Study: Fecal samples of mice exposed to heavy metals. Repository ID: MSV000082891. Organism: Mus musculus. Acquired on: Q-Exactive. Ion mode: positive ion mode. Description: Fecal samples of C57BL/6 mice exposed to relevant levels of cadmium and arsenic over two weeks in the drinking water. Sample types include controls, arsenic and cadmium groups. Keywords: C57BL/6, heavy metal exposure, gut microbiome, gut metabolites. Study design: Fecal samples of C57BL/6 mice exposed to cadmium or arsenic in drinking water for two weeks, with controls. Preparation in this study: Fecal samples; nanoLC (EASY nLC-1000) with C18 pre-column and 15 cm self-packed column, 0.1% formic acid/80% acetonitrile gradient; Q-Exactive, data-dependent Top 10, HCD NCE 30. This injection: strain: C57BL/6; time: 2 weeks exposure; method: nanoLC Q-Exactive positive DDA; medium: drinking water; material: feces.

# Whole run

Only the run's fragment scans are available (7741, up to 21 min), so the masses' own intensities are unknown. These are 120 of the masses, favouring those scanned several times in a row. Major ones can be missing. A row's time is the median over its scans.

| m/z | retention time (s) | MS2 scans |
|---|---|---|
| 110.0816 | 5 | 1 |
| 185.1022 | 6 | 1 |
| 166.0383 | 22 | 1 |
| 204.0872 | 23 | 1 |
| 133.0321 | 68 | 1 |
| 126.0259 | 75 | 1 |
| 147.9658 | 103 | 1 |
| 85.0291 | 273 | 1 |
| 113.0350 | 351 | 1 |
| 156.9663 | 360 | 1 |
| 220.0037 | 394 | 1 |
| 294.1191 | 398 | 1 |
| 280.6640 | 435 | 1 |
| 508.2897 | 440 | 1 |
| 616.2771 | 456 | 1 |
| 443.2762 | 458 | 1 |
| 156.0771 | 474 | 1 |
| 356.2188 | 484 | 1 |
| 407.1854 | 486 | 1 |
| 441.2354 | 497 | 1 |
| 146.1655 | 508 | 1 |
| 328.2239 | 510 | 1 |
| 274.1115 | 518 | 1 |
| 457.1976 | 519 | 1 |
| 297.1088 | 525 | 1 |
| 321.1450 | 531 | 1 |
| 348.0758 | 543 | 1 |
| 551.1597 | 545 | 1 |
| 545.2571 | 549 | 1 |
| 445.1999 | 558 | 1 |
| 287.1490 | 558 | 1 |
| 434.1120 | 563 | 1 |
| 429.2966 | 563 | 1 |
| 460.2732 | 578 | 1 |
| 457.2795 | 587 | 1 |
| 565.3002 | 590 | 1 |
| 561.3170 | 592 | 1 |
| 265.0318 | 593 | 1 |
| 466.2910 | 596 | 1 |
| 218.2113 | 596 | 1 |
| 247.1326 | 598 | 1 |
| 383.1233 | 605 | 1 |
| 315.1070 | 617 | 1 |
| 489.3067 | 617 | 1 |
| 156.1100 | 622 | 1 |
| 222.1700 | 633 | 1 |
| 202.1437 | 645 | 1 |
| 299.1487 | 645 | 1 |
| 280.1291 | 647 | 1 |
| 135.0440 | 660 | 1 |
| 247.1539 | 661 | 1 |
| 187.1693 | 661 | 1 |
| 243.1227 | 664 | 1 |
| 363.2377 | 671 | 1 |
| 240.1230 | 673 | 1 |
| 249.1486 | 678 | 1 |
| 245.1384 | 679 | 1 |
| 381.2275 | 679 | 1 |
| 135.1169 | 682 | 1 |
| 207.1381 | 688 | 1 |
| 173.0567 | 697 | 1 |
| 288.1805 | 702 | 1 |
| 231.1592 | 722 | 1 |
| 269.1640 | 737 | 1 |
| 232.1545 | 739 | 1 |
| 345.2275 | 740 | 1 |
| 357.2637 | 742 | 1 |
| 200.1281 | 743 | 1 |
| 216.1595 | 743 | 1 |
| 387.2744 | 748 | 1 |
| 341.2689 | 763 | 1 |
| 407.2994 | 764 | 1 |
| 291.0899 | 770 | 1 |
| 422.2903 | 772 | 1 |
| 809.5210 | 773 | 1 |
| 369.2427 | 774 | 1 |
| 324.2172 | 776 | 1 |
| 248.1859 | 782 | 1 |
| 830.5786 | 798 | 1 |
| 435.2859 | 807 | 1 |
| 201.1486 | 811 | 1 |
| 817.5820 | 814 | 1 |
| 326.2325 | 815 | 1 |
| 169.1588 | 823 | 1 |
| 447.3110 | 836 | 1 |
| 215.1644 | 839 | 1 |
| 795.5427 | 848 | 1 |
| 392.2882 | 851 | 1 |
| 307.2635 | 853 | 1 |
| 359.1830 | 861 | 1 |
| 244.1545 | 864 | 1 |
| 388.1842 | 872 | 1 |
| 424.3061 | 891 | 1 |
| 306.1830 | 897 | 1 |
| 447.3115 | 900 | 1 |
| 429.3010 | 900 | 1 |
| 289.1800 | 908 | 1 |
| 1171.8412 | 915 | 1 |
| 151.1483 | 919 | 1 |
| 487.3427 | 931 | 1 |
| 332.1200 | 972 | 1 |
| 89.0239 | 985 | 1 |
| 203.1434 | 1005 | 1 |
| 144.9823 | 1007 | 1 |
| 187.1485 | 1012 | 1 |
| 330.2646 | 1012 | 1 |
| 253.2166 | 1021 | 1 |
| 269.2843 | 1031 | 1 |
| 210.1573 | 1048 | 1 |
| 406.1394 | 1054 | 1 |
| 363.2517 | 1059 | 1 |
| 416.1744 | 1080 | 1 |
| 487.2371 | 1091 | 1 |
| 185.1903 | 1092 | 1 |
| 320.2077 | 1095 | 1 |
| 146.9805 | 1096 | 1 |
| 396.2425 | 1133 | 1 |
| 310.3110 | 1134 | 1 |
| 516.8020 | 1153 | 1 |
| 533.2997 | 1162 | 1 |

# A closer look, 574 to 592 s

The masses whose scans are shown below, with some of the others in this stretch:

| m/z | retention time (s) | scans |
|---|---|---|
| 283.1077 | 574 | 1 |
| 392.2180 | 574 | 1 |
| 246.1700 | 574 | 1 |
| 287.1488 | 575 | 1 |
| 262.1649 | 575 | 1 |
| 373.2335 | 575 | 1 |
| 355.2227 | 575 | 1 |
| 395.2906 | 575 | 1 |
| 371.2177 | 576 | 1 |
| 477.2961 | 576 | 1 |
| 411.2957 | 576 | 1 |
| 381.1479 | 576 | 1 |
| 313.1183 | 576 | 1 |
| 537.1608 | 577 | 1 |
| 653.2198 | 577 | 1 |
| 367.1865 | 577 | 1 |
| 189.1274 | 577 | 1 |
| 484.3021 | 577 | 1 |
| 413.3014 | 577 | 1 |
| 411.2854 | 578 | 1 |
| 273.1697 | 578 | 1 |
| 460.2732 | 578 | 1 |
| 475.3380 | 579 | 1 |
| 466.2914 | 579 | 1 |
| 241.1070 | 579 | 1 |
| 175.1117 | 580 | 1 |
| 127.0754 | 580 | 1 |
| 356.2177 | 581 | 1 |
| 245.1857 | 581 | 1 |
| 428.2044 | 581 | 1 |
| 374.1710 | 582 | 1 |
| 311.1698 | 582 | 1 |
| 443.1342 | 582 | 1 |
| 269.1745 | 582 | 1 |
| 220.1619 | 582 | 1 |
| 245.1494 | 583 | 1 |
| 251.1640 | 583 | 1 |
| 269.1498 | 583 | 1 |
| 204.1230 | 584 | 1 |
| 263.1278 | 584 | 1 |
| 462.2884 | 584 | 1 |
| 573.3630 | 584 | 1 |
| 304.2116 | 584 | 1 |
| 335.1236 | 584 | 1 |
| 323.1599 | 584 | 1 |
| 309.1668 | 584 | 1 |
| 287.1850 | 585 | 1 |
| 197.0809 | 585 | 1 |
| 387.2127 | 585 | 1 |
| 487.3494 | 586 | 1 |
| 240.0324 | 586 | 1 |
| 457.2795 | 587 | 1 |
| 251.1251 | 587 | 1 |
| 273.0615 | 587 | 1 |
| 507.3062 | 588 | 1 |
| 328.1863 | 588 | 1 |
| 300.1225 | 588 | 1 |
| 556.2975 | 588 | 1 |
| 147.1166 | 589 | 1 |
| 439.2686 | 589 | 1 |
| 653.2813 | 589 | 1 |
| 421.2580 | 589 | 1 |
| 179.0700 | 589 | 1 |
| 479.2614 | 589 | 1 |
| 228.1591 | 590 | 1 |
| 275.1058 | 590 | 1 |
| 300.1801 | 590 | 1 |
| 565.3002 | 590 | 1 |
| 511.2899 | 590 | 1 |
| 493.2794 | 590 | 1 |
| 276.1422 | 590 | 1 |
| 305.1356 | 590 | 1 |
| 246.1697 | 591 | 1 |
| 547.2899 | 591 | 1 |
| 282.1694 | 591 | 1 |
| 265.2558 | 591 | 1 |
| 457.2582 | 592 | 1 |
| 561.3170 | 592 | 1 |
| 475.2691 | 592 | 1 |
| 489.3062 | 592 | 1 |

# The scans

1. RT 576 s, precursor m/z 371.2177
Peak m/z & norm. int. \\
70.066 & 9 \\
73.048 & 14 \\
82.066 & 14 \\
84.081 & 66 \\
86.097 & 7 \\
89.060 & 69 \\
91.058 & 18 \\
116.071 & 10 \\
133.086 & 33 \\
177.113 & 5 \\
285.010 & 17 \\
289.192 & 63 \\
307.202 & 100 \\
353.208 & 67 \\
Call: Tentative composition C18H31N2O6+.
Annotated peaks:
  70.066 C4H8N+
  82.066 C5H8N+
  84.081 C5H10N+
  86.097 C5H12N+
  89.060 C4H9O2+
  116.071 C5H10NO2+
  133.086 C6H13O3+
  177.113 C8H17O4+
  289.192 C17H25N2O2+
  307.202 C17H27N2O3+ loss of CH2O2 + H2O
  353.208 C18H29N2O5+ loss of H2O

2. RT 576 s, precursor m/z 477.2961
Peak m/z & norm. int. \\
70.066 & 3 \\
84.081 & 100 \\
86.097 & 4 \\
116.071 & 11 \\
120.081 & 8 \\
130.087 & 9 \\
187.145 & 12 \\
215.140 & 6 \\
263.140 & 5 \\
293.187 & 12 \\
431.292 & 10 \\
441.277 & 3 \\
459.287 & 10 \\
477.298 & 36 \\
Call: Ion formula C26H41N2O6+; adduct and structure open.
Annotated peaks:
  84.081 C5H10N+
  116.071 C5H10NO2+
  120.081 C8H10N+
  130.087 C6H12NO2+
  187.145 C9H19N2O2+
  215.140 C10H19N2O3+
  263.140 C14H19N2O3+
  293.187 C16H25N2O3+
  431.292 C25H39N2O4+ loss of CH2O2
  459.287 C26H39N2O5+ loss of H2O
  477.298 precursor
Ranked candidates:
  CCCCCC(O)C=CC1=C(CC=CCCCC(=O)O)C(C)(O)N(CCCCC(N)C(=O)O)C1=O as [M+H-H2O]+: 0.08
  CCCCCC(=O)C=CC1=C(CC=CCCCC(=O)O)C(C)N(CCCCC(N)C(=O)O)C1=O as [M+H]+ (in silico): 0.04
  other: 0.88

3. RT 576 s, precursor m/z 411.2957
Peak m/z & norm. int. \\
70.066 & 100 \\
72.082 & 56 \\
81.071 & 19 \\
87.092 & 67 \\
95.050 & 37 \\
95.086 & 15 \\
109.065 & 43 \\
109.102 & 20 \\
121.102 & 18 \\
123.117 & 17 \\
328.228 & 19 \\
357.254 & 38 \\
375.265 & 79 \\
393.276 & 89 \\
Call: Small ions: 123.117 C9H15+, 121.102 C9H13+, 109.102 C8H13+, 95.086 C7H11+, 95.050 C6H7O+, 87.092 C4H11N2+, 81.071 C6H9+, 72.082 C4H10N+, 70.066 C4H8N+. Commonly read as 70.066 (proline immonium), though other structures fit. No formula scored well. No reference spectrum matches.

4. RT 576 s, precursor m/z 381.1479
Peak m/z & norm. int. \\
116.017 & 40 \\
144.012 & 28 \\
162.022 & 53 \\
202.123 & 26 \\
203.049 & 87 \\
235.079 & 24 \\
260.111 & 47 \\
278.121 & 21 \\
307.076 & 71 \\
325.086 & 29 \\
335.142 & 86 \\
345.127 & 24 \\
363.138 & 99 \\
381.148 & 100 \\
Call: C18H25N2O5S+; most likely C18H24N2O5S as [M+H]+. No structure assigned.
Annotated peaks:
  116.017 C4H6NOS+
  144.012 C5H6NO2S+
  162.022 C5H8NO3S+
  202.123 C13H16NO+
  235.079 C13H15O2S+
  260.111 C15H18NOS+
  278.121 C15H20NO2S+
  307.076 C14H15N2O4S+ loss of C4H10O
  325.086 C14H17N2O5S+ loss of C4H8
  335.142 C17H23N2O3S+ loss of CH2O2
  345.127 C18H21N2O3S+ loss of 2 H2O
  363.138 C18H23N2O4S+ loss of H2O
  381.148 precursor

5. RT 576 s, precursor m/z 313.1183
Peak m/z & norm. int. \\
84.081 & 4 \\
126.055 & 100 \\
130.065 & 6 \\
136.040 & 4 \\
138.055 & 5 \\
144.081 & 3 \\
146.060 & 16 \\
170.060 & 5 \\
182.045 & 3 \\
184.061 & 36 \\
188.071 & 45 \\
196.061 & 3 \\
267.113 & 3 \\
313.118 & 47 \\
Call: [M+H]+ of C17H16N2O4; a weak lead is Calipyridone C, Cc1cc(O)cc(=O)n1C(Cc1c[nH]c2ccccc12)C(=O)O or something close to it.
Annotated peaks:
  126.055 C6H8NO2+
  130.065 C9H8N+
  136.040 C7H6NO2+
  138.055 C7H8NO2+
  146.060 C9H8NO+
  170.060 C11H8NO+
  184.061 C8H10NO4+
  188.071 C11H10NO2+
  313.118 precursor
Ranked candidates for C17H16N2O4 [M+H]+:
  Calipyridone C, Cc1cc(O)cc(=O)n1C(Cc1c[nH]c2ccccc12)C(=O)O: 0.50
  2-(2,6-dihydroxyanilino)-3-(1H-indol-3-yl)propanoic acid, O=C(O)C(Cc1c[nH]c2ccccc12)Nc1c(O)cccc1O: 0.03
  other: 0.47

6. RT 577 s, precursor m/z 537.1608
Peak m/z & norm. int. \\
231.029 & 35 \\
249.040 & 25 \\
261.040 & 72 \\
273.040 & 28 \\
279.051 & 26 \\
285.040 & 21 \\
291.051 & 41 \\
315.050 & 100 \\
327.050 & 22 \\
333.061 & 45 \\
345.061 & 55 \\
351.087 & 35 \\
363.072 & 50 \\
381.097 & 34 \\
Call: C25H29O13+; most likely C25H28O13 as [M+H]+. No structure assigned.
Annotated peaks:
  231.029 C12H7O5+
  249.040 C12H9O6+
  261.040 C13H9O6+
  273.040 C14H9O6+
  279.051 C13H11O7+
  285.040 C15H9O6+
  291.051 C14H11O7+
  315.050 C16H11O7+
  327.050 C17H11O7+
  333.061 C16H13O8+
  345.061 C17H13O8+
  363.072 C17H15O9+
Ranked candidates for C25H28O13 [M+H]+:
  O=C1CC(c2ccc(O)cc2)Oc2c1c(O)c(C1OCC(O)C(O)C1O)c(O)c2C1OCC(O)C(O)C1O: 0.20
  other: 0.80

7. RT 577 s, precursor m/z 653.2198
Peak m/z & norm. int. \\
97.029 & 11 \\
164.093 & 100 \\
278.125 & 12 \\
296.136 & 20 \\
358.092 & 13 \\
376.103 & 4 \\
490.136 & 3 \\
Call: [M+H]+ of C24H33N10O10P; a weak lead is CN(C)c1ncnc2c1ncn2C1OC(COP(=O)(O)OCC2OC(n3cnc4c(N(C)C)ncnc43)C(O)C2O)C(O)C1O or something close to it. Likely class: Purine nucleotides.
Annotated peaks:
  97.029 C5H5O2+
  164.093 C7H10N5+
Ranked candidates for C24H33N10O10P [M+H]+:
  CN(C)c1ncnc2c1ncn2C1OC(COP(=O)(O)OCC2OC(n3cnc4c(N(C)C)ncnc43)C(O)C2O)C(O)C1O: 0.35
  CN(C)c1ncnc2c1ncn2C1OC(COP(=O)(O)OC2C(CO)OC(n3cnc4c(N(C)C)ncnc43)C2O)C(O)C1O (in silico): 0.05
  CN(C)c1ncnc2c1ncn2C1OC(COP(=O)(O)OC2C(O)C(CO)OC2n2cnc3c(N(C)C)ncnc32)C(O)C1O (in silico): 0.05
  other: 0.55

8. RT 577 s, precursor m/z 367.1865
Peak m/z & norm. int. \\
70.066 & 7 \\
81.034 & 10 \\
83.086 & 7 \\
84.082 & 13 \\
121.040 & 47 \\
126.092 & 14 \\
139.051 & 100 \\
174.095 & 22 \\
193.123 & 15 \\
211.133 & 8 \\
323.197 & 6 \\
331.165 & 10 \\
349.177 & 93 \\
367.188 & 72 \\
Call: Tentative composition C18H27N2O6+.
Annotated peaks:
  70.066 C4H8N+
  81.034 C5H5O+
  83.086 C6H11+
  84.082 C5H10N+
  121.040 C6H5N2O+
  126.092 C7H12NO+
  139.051 C6H7N2O2+
  193.123 C12H17O2+
  211.133 C12H19O3+
  323.197 C17H27N2O4+ loss of CO2
  331.165 C18H23N2O4+ loss of 2 H2O
  349.177 C18H25N2O5+ loss of H2O
  367.188 precursor

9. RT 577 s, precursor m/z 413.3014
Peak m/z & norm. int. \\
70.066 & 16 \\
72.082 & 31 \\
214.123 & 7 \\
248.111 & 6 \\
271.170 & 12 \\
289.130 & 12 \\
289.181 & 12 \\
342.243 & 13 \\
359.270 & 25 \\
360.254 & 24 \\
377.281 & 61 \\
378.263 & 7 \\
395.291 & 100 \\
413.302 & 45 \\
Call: C22H41N2O5+; most likely C22H40N2O5 as [M+H]+. No structure assigned.
Annotated peaks:
  70.066 C4H8N+
  72.082 C4H10N+
  214.123 C14H16NO+
  342.243 C22H32NO2+
  359.270 C22H35N2O2+ loss of 3 H2O
  360.254 C22H34NO3+ loss of 2 H2O + NH3
  377.281 C22H37N2O3+ loss of 2 H2O
  395.291 C22H39N2O4+ loss of H2O
  413.302 precursor

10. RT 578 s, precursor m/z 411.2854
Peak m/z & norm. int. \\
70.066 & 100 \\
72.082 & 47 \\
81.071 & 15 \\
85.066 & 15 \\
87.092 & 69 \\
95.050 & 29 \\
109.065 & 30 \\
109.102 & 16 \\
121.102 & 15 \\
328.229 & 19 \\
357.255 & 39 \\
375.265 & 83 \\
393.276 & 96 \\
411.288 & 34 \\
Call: C22H39N2O5+; most likely C22H38N2O5 as [M+H]+. No structure assigned.
Annotated peaks:
  70.066 C4H8N+
  72.082 C4H10N+
  81.071 C6H9+
  85.066 C5H9O+
  87.092 C4H11N2+
  95.050 C6H7O+
  109.065 C7H9O+
  109.102 C8H13+
  121.102 C9H13+
  328.229 C21H30NO2+
  357.255 C22H33N2O2+ loss of 3 H2O
  375.265 C22H35N2O3+ loss of 2 H2O
  393.276 C22H37N2O4+ loss of H2O
  411.288 precursor

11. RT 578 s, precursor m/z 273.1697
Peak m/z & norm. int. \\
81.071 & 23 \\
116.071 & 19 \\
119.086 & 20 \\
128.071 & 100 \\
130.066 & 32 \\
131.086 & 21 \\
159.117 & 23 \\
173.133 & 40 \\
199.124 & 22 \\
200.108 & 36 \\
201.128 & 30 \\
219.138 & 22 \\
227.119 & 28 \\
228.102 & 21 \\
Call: Precursor loses 3 H2O to 219.138. Small ions: 130.066 C9H8N+, 81.071 C6H9+. Commonly read as 130.066 (indole methylene), though other structures fit. No formula scored well. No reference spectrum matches.

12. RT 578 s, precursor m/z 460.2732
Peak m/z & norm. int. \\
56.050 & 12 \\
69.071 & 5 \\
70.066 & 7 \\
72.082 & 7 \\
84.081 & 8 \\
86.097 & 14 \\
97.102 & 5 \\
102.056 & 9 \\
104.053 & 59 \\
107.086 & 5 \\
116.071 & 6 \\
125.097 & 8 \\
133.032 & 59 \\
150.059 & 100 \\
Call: Tentative composition C23H42NO6S+. Likely class: Carboxylic acids and derivatives.
Annotated peaks:
  56.050 C3H6N+
  69.071 C5H9+
  70.066 C4H8N+
  72.082 C4H10N+
  84.081 C5H10N+
  86.097 C5H12N+
  97.102 C7H13+
  102.056 C4H8NO2+
  104.053 C4H10NS+
  107.086 C8H11+
  116.071 C5H10NO2+
  125.097 C8H13O+
  133.032 C5H9O2S+
  150.059 C5H12NO2S+

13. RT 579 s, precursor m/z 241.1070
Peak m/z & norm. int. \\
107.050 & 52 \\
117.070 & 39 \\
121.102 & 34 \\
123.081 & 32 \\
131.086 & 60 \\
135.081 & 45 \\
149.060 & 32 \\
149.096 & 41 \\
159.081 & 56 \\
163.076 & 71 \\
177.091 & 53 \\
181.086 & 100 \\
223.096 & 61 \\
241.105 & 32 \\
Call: Ion C12H17O5+; neutral C12H16O5, RDBE 5; structure open.
Annotated peaks:
  107.050 C7H7O+
  117.070 C9H9+
  121.102 C9H13+
  123.081 C8H11O+
  131.086 C10H11+
  135.081 C9H11O+
  149.060 C9H9O2+ loss of C3H8O3
  149.096 C10H13O+ loss of C2H4O4
  159.081 C11H11O+
  163.076 C10H11O2+ loss of C2H6O3
  177.091 C11H13O2+ loss of CH2O2 + H2O
  181.086 C10H13O3+ loss of C2H4O2
  223.096 C12H15O4+ loss of H2O

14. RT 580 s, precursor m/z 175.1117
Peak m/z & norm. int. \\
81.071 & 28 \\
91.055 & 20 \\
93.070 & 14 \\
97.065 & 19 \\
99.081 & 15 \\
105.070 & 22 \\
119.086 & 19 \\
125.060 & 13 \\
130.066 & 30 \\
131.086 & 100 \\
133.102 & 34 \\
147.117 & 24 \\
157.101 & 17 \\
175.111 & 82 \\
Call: Precursor loses H2O to 157.101, CO to 147.117, C2H2O to 133.102, C6H6 to 97.065. Small ions: 157.101 C12H13+, 147.117 C11H15+, 133.102 C10H13+, 131.086 C10H11+, 130.066 C9H8N+, 119.086 C9H11+, 105.070 C8H9+, 99.081 C6H11O+, 97.065 C6H9O+, 93.070 C7H9+, 91.055 C7H7+, 81.071 C6H9+. Commonly read as 130.066 (indole methylene), 91.055 (benzyl or tropylium), though other structures fit. No formula scored well. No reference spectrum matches.

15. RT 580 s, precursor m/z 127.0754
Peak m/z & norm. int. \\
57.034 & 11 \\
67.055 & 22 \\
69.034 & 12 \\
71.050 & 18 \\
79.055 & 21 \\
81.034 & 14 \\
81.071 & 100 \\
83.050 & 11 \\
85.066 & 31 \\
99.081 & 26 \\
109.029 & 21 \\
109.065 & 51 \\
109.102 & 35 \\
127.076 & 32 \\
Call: C7H11O2+; most likely C7H10O2 as [M+H]+. No structure assigned.
Annotated peaks:
  57.034 C3H5O+ loss of C4H6O
  67.055 C5H7+ loss of C2H4O2
  69.034 C4H5O+ loss of C3H6O
  71.050 C4H7O+ loss of C3H4O
  79.055 C6H7+ loss of CH4O2
  81.034 C5H5O+ loss of C2H6O
  81.071 C6H9+ loss of CH2O2
  83.050 C5H7O+ loss of C2H4O
  85.066 C5H9O+ loss of C2H2O
  99.081 C6H11O+ loss of CO
  109.065 C7H9O+ loss of H2O
  127.076 precursor
Ranked candidates for C7H10O2 [M+H]+:
  5-methylhex-4-ene-2,3-dione, CC(=O)C(=O)C=C(C)C: 0.08
  2-oxohept-3-enal, CCCC=CC(=O)C=O: 0.06
  CC1CC(C)C(=O)C1=O: 0.06
  2-methylhex-2-enedial, CC(C=O)=CCCC=O: 0.05
  other: 0.75

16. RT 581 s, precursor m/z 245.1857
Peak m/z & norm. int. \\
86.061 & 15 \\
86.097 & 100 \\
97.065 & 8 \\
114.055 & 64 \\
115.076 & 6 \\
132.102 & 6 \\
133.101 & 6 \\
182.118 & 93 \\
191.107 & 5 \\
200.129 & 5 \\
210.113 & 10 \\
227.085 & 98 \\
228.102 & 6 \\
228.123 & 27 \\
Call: Tentative composition C12H25N2O3+.
Annotated peaks:
  86.061 C4H8NO+
  86.097 C5H12N+
  97.065 C6H9O+
  114.055 C5H8NO2+
  115.076 C6H11O2+
  132.102 C6H14NO2+
  133.101 C10H13+
  182.118 C10H16NO2+
  200.129 C10H18NO3+ loss of C2H7N

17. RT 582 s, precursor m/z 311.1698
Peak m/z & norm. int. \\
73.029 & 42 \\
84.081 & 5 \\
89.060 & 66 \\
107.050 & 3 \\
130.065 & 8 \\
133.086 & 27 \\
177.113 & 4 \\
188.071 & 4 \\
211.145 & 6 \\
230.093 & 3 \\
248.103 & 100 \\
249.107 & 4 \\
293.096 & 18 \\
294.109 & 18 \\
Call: Small ions: 130.065 C9H8N+, 89.060 C4H9O2+, 84.081 C5H10N+, 73.029 C3H5O2+. Commonly read as 89.060 (polyethylene glycol unit), though other structures fit. No formula scored well. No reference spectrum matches.

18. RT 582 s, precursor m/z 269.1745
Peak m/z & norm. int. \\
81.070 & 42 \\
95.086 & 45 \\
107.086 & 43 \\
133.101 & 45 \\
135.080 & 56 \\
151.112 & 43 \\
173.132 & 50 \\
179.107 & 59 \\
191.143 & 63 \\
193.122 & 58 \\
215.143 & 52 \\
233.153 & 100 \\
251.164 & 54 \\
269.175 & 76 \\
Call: Precursor loses H2O to 251.164, 2 H2O to 233.153, 3 H2O to 215.143. Small ions: 133.101 C10H13+, 107.086 C8H11+, 95.086 C7H11+, 81.070 C6H9+. No formula scored well. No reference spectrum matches.

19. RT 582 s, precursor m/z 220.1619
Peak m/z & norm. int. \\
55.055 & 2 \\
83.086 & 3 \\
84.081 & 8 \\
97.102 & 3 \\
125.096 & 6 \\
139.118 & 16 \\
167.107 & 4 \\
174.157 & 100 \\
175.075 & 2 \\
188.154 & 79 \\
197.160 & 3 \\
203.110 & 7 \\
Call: Precursor loses CH2O2 to 174.157. No formula scored well. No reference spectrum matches.

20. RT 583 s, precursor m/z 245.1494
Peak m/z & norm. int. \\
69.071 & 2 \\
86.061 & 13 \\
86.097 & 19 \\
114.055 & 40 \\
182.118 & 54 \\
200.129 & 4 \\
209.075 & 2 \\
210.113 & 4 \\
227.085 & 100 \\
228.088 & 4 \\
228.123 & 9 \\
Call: Ion formula C11H21N2O4+; adduct and structure open. Another ion of the same compound would help confirm this.
Annotated peaks:
  86.061 C4H8NO+
  86.097 C5H12N+
  114.055 C5H8NO2+
  182.118 C10H16NO2+ loss of CH5NO2
  228.123 C11H18NO4+ loss of NH3

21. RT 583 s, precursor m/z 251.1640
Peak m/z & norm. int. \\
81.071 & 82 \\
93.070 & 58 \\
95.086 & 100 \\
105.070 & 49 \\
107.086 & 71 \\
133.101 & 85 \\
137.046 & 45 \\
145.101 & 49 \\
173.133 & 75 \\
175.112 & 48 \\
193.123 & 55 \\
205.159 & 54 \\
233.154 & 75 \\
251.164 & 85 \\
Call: C15H23O3+; most likely C15H22O3 as [M+H]+. No structure assigned.
Annotated peaks:
  81.071 C6H9+
  93.070 C7H9+
  95.086 C7H11+
  105.070 C8H9+
  107.086 C8H11+
  133.101 C10H13+
  145.101 C11H13+
  173.133 C13H17+ loss of C2H6O3
  175.112 C12H15O+ loss of C3H8O2
  193.123 C12H17O2+ loss of C3H6O
  205.159 C14H21O+ loss of CH2O2
  233.154 C15H21O2+ loss of H2O
  251.164 precursor

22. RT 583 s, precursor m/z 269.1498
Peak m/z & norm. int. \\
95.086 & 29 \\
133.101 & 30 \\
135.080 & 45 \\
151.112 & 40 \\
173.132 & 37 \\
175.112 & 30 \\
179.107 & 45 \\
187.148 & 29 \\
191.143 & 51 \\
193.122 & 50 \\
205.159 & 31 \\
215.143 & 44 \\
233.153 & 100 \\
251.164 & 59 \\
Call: C13H21N2O4+; most likely C13H20N2O4 as [M+H]+. No structure assigned. A better scan would help confirm this.
Annotated peaks:
  95.086 C7H11+
  133.101 C10H13+
  135.080 C9H11O+
  151.112 C10H15O+
  175.112 C12H15O+ loss of CH6N2O3
  179.107 C11H15O2+ loss of C2H6N2O2
  193.122 C12H17O2+ loss of CH4N2O2

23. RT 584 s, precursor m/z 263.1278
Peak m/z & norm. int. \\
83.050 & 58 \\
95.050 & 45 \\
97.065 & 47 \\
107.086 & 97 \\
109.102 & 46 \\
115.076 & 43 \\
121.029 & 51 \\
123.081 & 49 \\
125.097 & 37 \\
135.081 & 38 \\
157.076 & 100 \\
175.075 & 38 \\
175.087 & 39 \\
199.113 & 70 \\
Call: Precursor loses CH2O2 + H2O to 199.113. Small ions: 157.076 C10H9N2+, 109.102 C8H13+, 107.086 C8H11+, 97.065 C6H9O+, 95.050 C6H7O+, 83.050 C5H7O+. No formula scored well. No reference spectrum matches.

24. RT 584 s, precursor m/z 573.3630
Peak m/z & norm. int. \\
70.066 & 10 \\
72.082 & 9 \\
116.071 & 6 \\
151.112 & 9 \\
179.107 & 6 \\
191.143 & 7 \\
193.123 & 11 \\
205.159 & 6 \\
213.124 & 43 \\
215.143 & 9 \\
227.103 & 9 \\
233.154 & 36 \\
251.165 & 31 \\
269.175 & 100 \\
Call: Small ions: 116.071 C5H10NO2+, 72.082 C4H10N+, 70.066 C4H8N+. No formula scored well. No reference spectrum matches.

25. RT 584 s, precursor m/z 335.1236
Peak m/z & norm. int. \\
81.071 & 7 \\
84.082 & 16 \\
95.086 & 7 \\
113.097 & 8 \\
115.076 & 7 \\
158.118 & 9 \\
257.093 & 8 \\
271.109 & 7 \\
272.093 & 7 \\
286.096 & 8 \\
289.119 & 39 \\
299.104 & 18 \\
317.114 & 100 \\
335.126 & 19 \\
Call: C16H19N2O6+; most likely C16H18N2O6 as [M+H]+. No structure assigned. A better scan would help confirm this.
Annotated peaks:
  81.071 C6H9+
  84.082 C5H10N+
  95.086 C7H11+
  113.097 C7H13O+
  115.076 C6H11O2+
  257.093 C14H13N2O3+ loss of C2H6O3
  271.109 C15H15N2O3+ loss of CH2O2 + H2O
  272.093 C15H14NO4+ loss of CH5NO2
  289.119 C15H17N2O4+ loss of CH2O2
  299.104 C16H15N2O4+ loss of 2 H2O
  317.114 C16H17N2O5+ loss of H2O
  335.126 precursor
Ranked candidates for C16H18N2O6 [M+H]+:
  O=C(O)CCC(NC(Cc1c[nH]c2ccccc12)C(=O)O)C(=O)O: 0.17
  other: 0.83

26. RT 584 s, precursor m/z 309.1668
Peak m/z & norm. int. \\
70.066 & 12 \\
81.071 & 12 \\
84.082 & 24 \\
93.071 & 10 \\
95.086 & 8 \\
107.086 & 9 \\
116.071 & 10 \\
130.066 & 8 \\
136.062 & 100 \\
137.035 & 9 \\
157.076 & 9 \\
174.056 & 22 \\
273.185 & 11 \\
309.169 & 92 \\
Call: Small ions: 116.071 C5H10NO2+, 107.086 C8H11+, 95.086 C7H11+, 93.071 C7H9+, 84.082 C5H10N+, 81.071 C6H9+, 70.066 C4H8N+. Commonly read as 84.082 (lysine or pipecolate immonium), though other structures fit. No formula scored well. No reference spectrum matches.

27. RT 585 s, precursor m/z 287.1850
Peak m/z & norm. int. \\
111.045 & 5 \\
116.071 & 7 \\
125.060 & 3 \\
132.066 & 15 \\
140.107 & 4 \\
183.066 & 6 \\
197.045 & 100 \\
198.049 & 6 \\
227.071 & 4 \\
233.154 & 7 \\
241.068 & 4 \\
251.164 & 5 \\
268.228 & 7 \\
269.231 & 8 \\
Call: Tentative composition C15H27O5+. A better scan would help confirm this. Some main peaks are unassigned, so the spectrum may be mixed.

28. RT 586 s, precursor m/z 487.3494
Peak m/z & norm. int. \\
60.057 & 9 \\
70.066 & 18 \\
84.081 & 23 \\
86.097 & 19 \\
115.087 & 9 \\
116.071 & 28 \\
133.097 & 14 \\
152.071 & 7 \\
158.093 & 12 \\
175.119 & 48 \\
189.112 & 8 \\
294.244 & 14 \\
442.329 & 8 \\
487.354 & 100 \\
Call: Precursor loses CH3NO to 442.329. Tentative formulas, best first: C24H47N4O6+ 0.61. Top candidate: [M+H]+ of C24H46N4O6. Assuming C24H47N4O6+: assigned ions: 442.329 C23H44N3O5+, 294.244 C18H32NO2+, 189.112 C9H17O4+, 175.119 C6H15N4O2+, 158.093 C6H12N3O2+, 152.071 C8H10NO2+, 133.097 C5H13N2O2+, 116.071 C5H10NO2+, 115.087 C5H11N2O+, 86.097 C5H12N+, 84.081 C5H10N+, 70.066 C4H8N+. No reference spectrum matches.

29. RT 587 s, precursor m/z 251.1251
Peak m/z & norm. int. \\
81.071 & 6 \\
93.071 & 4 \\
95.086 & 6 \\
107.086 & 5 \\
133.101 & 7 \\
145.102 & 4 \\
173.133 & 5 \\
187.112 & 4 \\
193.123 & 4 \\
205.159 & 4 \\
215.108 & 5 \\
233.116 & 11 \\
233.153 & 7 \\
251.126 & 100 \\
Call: Precursor loses H2O to 233.116. Small ions: 107.086 C8H11+, 95.086 C7H11+, 93.071 C7H9+, 81.071 C6H9+. No formula scored well. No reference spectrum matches.

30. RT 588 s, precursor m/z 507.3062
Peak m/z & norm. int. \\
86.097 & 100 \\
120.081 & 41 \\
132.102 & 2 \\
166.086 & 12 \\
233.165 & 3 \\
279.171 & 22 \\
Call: Small ions: 120.081 C8H10N+, 86.097 C5H12N+. Commonly read as 120.081 (phenylalanine immonium), 86.097 (leucine or isoleucine immonium), though other structures fit. Tentative formulas, best first: C27H43N2O7+ 0.24. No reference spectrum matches.

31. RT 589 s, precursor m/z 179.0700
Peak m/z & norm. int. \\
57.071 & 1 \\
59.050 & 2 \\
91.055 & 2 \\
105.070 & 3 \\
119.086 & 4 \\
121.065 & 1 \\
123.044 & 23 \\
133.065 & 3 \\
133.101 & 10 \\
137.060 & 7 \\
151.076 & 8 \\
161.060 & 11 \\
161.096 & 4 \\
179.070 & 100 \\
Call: C10H11O3+; most likely C10H10O3 as [M+H]+. No structure assigned.
Annotated peaks:
  59.050 C3H7O+
  91.055 C7H7+ loss of C3H4O3
  105.070 C8H9+ loss of C2H2O3
  121.065 C8H9O+ loss of C2H2O2
  123.044 C7H7O2+ loss of C3H4O
  133.065 C9H9O+ loss of CH2O2
  137.060 C8H9O2+ loss of C2H2O
  151.076 C9H11O2+ loss of CO
  161.060 C10H9O2+ loss of H2O
  179.070 precursor

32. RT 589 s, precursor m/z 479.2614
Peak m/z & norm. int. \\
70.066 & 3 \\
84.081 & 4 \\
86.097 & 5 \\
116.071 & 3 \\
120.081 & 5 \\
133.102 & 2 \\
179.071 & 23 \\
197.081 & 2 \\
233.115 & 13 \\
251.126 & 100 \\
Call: Tentative composition C24H40NaO8+. Another ion of the same compound would help confirm this.
Annotated peaks:
  179.071 C10H11O3+
  233.115 C12H18NaO3+
  251.126 C12H20NaO4+

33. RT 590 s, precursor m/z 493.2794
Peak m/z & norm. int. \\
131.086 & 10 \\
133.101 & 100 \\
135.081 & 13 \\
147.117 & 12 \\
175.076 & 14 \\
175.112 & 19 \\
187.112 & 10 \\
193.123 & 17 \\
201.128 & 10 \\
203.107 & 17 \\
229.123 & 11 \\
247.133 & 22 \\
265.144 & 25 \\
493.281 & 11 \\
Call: Tentative composition C27H41O8+.
Annotated peaks:
  131.086 C10H11+
  133.101 C10H13+
  135.081 C9H11O+
  147.117 C11H15+
  175.076 C11H11O2+
  175.112 C12H15O+
  187.112 C13H15O+
  193.123 C12H17O2+
  201.128 C14H17O+
  203.107 C13H15O2+
  229.123 C15H17O2+
  247.133 C15H19O3+
  265.144 C15H21O4+
  493.281 precursor

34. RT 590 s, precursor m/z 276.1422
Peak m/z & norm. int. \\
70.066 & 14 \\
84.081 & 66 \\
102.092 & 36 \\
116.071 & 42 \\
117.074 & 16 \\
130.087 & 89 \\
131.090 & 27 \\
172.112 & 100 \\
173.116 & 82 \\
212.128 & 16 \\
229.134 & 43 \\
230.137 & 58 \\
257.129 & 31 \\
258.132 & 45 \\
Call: Precursor loses H2O to 258.132, CH2O2 to 230.137, CH2O2 + H2O to 212.128. Small ions: 172.112 C12H14N+, 84.081 C5H10N+, 70.066 C4H8N+. Commonly read as 84.081 (lysine or pipecolate immonium), though other structures fit. No formula scored well. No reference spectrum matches.

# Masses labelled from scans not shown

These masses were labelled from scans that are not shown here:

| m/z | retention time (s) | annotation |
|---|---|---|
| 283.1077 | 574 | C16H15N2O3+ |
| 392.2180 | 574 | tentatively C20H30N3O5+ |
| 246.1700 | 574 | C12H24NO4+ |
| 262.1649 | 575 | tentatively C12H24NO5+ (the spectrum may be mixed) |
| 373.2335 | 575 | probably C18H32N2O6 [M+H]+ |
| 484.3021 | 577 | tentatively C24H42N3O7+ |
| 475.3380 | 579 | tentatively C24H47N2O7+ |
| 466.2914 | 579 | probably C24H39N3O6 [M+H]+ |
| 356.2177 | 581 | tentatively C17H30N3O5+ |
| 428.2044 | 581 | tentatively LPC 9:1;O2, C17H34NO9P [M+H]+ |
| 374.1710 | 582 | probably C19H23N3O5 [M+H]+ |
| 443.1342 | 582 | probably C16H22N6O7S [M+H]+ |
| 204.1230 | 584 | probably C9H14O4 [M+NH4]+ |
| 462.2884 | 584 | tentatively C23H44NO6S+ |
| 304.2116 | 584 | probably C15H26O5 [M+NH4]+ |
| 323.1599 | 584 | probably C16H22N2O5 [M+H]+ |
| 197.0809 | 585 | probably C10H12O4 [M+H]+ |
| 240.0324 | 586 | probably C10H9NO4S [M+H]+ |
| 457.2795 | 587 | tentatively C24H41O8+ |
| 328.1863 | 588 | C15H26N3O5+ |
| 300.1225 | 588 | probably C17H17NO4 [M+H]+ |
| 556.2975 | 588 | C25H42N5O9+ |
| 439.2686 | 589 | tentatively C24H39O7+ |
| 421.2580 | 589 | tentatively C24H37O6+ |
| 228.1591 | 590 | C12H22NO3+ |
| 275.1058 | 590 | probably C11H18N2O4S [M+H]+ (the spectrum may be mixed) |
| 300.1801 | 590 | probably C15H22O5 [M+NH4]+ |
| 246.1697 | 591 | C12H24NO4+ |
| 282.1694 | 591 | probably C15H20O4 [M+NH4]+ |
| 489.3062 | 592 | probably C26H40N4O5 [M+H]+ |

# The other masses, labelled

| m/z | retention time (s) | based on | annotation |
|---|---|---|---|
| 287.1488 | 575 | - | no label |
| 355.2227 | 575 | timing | probably [M+H-H2O]+ of the molecule that gives 373.2335 (C18H32N2O6) |
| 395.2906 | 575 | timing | probably [M+H-H2O]+ of the molecule that gives 413.3014 (C22H40N2O5) |
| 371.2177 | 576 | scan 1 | tentatively C18H31N2O6+ |
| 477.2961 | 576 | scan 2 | C26H41N2O6+ |
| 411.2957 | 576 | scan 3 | no label |
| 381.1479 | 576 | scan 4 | probably C18H24N2O5S [M+H]+ |
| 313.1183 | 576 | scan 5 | tentatively Calipyridone C or an isomer, C17H16N2O4 [M+H]+ |
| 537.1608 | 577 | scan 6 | probably C25H28O13 [M+H]+ |
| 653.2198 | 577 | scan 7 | tentatively CN(C)c1ncnc2c1ncn2C1OC(COP(=O)(O)OCC2OC(n3cnc4c(N(C)C)ncnc43)C(O)C2O)C(O)C1O or an isomer, C24H33N10O10P [M+H]+ |
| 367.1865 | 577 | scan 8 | tentatively C18H27N2O6+ |
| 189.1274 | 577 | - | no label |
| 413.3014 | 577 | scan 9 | probably C22H40N2O5 [M+H]+ |
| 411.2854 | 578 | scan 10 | probably C22H38N2O5 [M+H]+ |
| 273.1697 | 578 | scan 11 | no label |
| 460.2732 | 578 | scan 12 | tentatively C23H42NO6S+ |
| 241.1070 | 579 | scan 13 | C12H17O5+ |
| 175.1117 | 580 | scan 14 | no label |
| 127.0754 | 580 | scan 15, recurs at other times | probably C7H10O2 [M+H]+ (perhaps background, or a peak's tail) |
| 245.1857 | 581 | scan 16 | tentatively C12H25N2O3+ |
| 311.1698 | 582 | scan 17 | no label |
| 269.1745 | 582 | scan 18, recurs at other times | no label (perhaps background, or a peak's tail) |
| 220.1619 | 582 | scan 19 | no label |
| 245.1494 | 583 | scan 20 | probably C11H21N2O4+ |
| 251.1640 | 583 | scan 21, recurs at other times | probably C15H22O3 [M+H]+ (perhaps background, or a peak's tail) |
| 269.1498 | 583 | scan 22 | probably C13H20N2O4 [M+H]+ |
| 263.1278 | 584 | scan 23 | no label |
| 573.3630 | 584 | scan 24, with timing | probably [2M+H]+ of the molecule that gives 304.2116 (C15H26O5) |
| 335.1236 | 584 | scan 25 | probably C16H18N2O6 [M+H]+ |
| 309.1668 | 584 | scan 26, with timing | probably [M+Na]+ of the molecule that gives 304.2116 (C15H26O5) |
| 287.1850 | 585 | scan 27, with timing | probably [M+H]+ of the molecule that gives 304.2116 (C15H26O5) |
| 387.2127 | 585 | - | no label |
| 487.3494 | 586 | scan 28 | no label |
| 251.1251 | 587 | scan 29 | no label |
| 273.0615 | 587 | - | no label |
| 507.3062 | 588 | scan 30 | no label |
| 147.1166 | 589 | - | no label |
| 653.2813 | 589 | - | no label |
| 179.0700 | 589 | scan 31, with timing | probably [M+H-H2O]+ of the molecule that gives 197.0809 (C10H12O4) |
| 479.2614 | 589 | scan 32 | tentatively C24H40NaO8+ |
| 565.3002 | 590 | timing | probably [2M+H]+ of the molecule that gives 300.1801 (C15H22O5) |
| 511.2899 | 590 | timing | probably [M+Na]+ of the molecule that gives 489.3062 (C26H40N4O5) |
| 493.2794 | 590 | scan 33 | tentatively C27H41O8+ |
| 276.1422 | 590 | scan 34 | no label |
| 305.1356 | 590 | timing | probably [M+Na]+ of the molecule that gives 300.1801 (C15H22O5) |
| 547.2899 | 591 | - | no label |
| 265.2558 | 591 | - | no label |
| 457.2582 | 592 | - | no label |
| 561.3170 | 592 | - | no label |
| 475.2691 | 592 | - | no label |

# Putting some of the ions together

- At 575 s, 2 masses probably come from one molecule, C18H32N2O6: 373.2335 [M+H]+ and 355.2227 [M+H-H2O]+.
- At 577 s, 2 masses probably come from one molecule, C22H40N2O5: 413.3014 [M+H]+ and 395.2906 [M+H-H2O]+.
- At 584 s, 4 masses probably come from one molecule, C15H26O5: 304.2116 [M+NH4]+, 287.1850 [M+H]+, 309.1668 [M+Na]+ and 573.3630 [2M+H]+.
- At 585 s, 2 masses probably come from one molecule, C10H12O4: 197.0809 [M+H]+ and 179.0700 [M+H-H2O]+.
- At 590 s, 3 masses probably come from one molecule, C15H22O5: 300.1801 [M+NH4]+, 305.1356 [M+Na]+ and 565.3002 [2M+H]+.
- At 592 s, 2 masses probably come from one molecule, C26H40N4O5: 489.3062 [M+H]+ and 511.2899 [M+Na]+.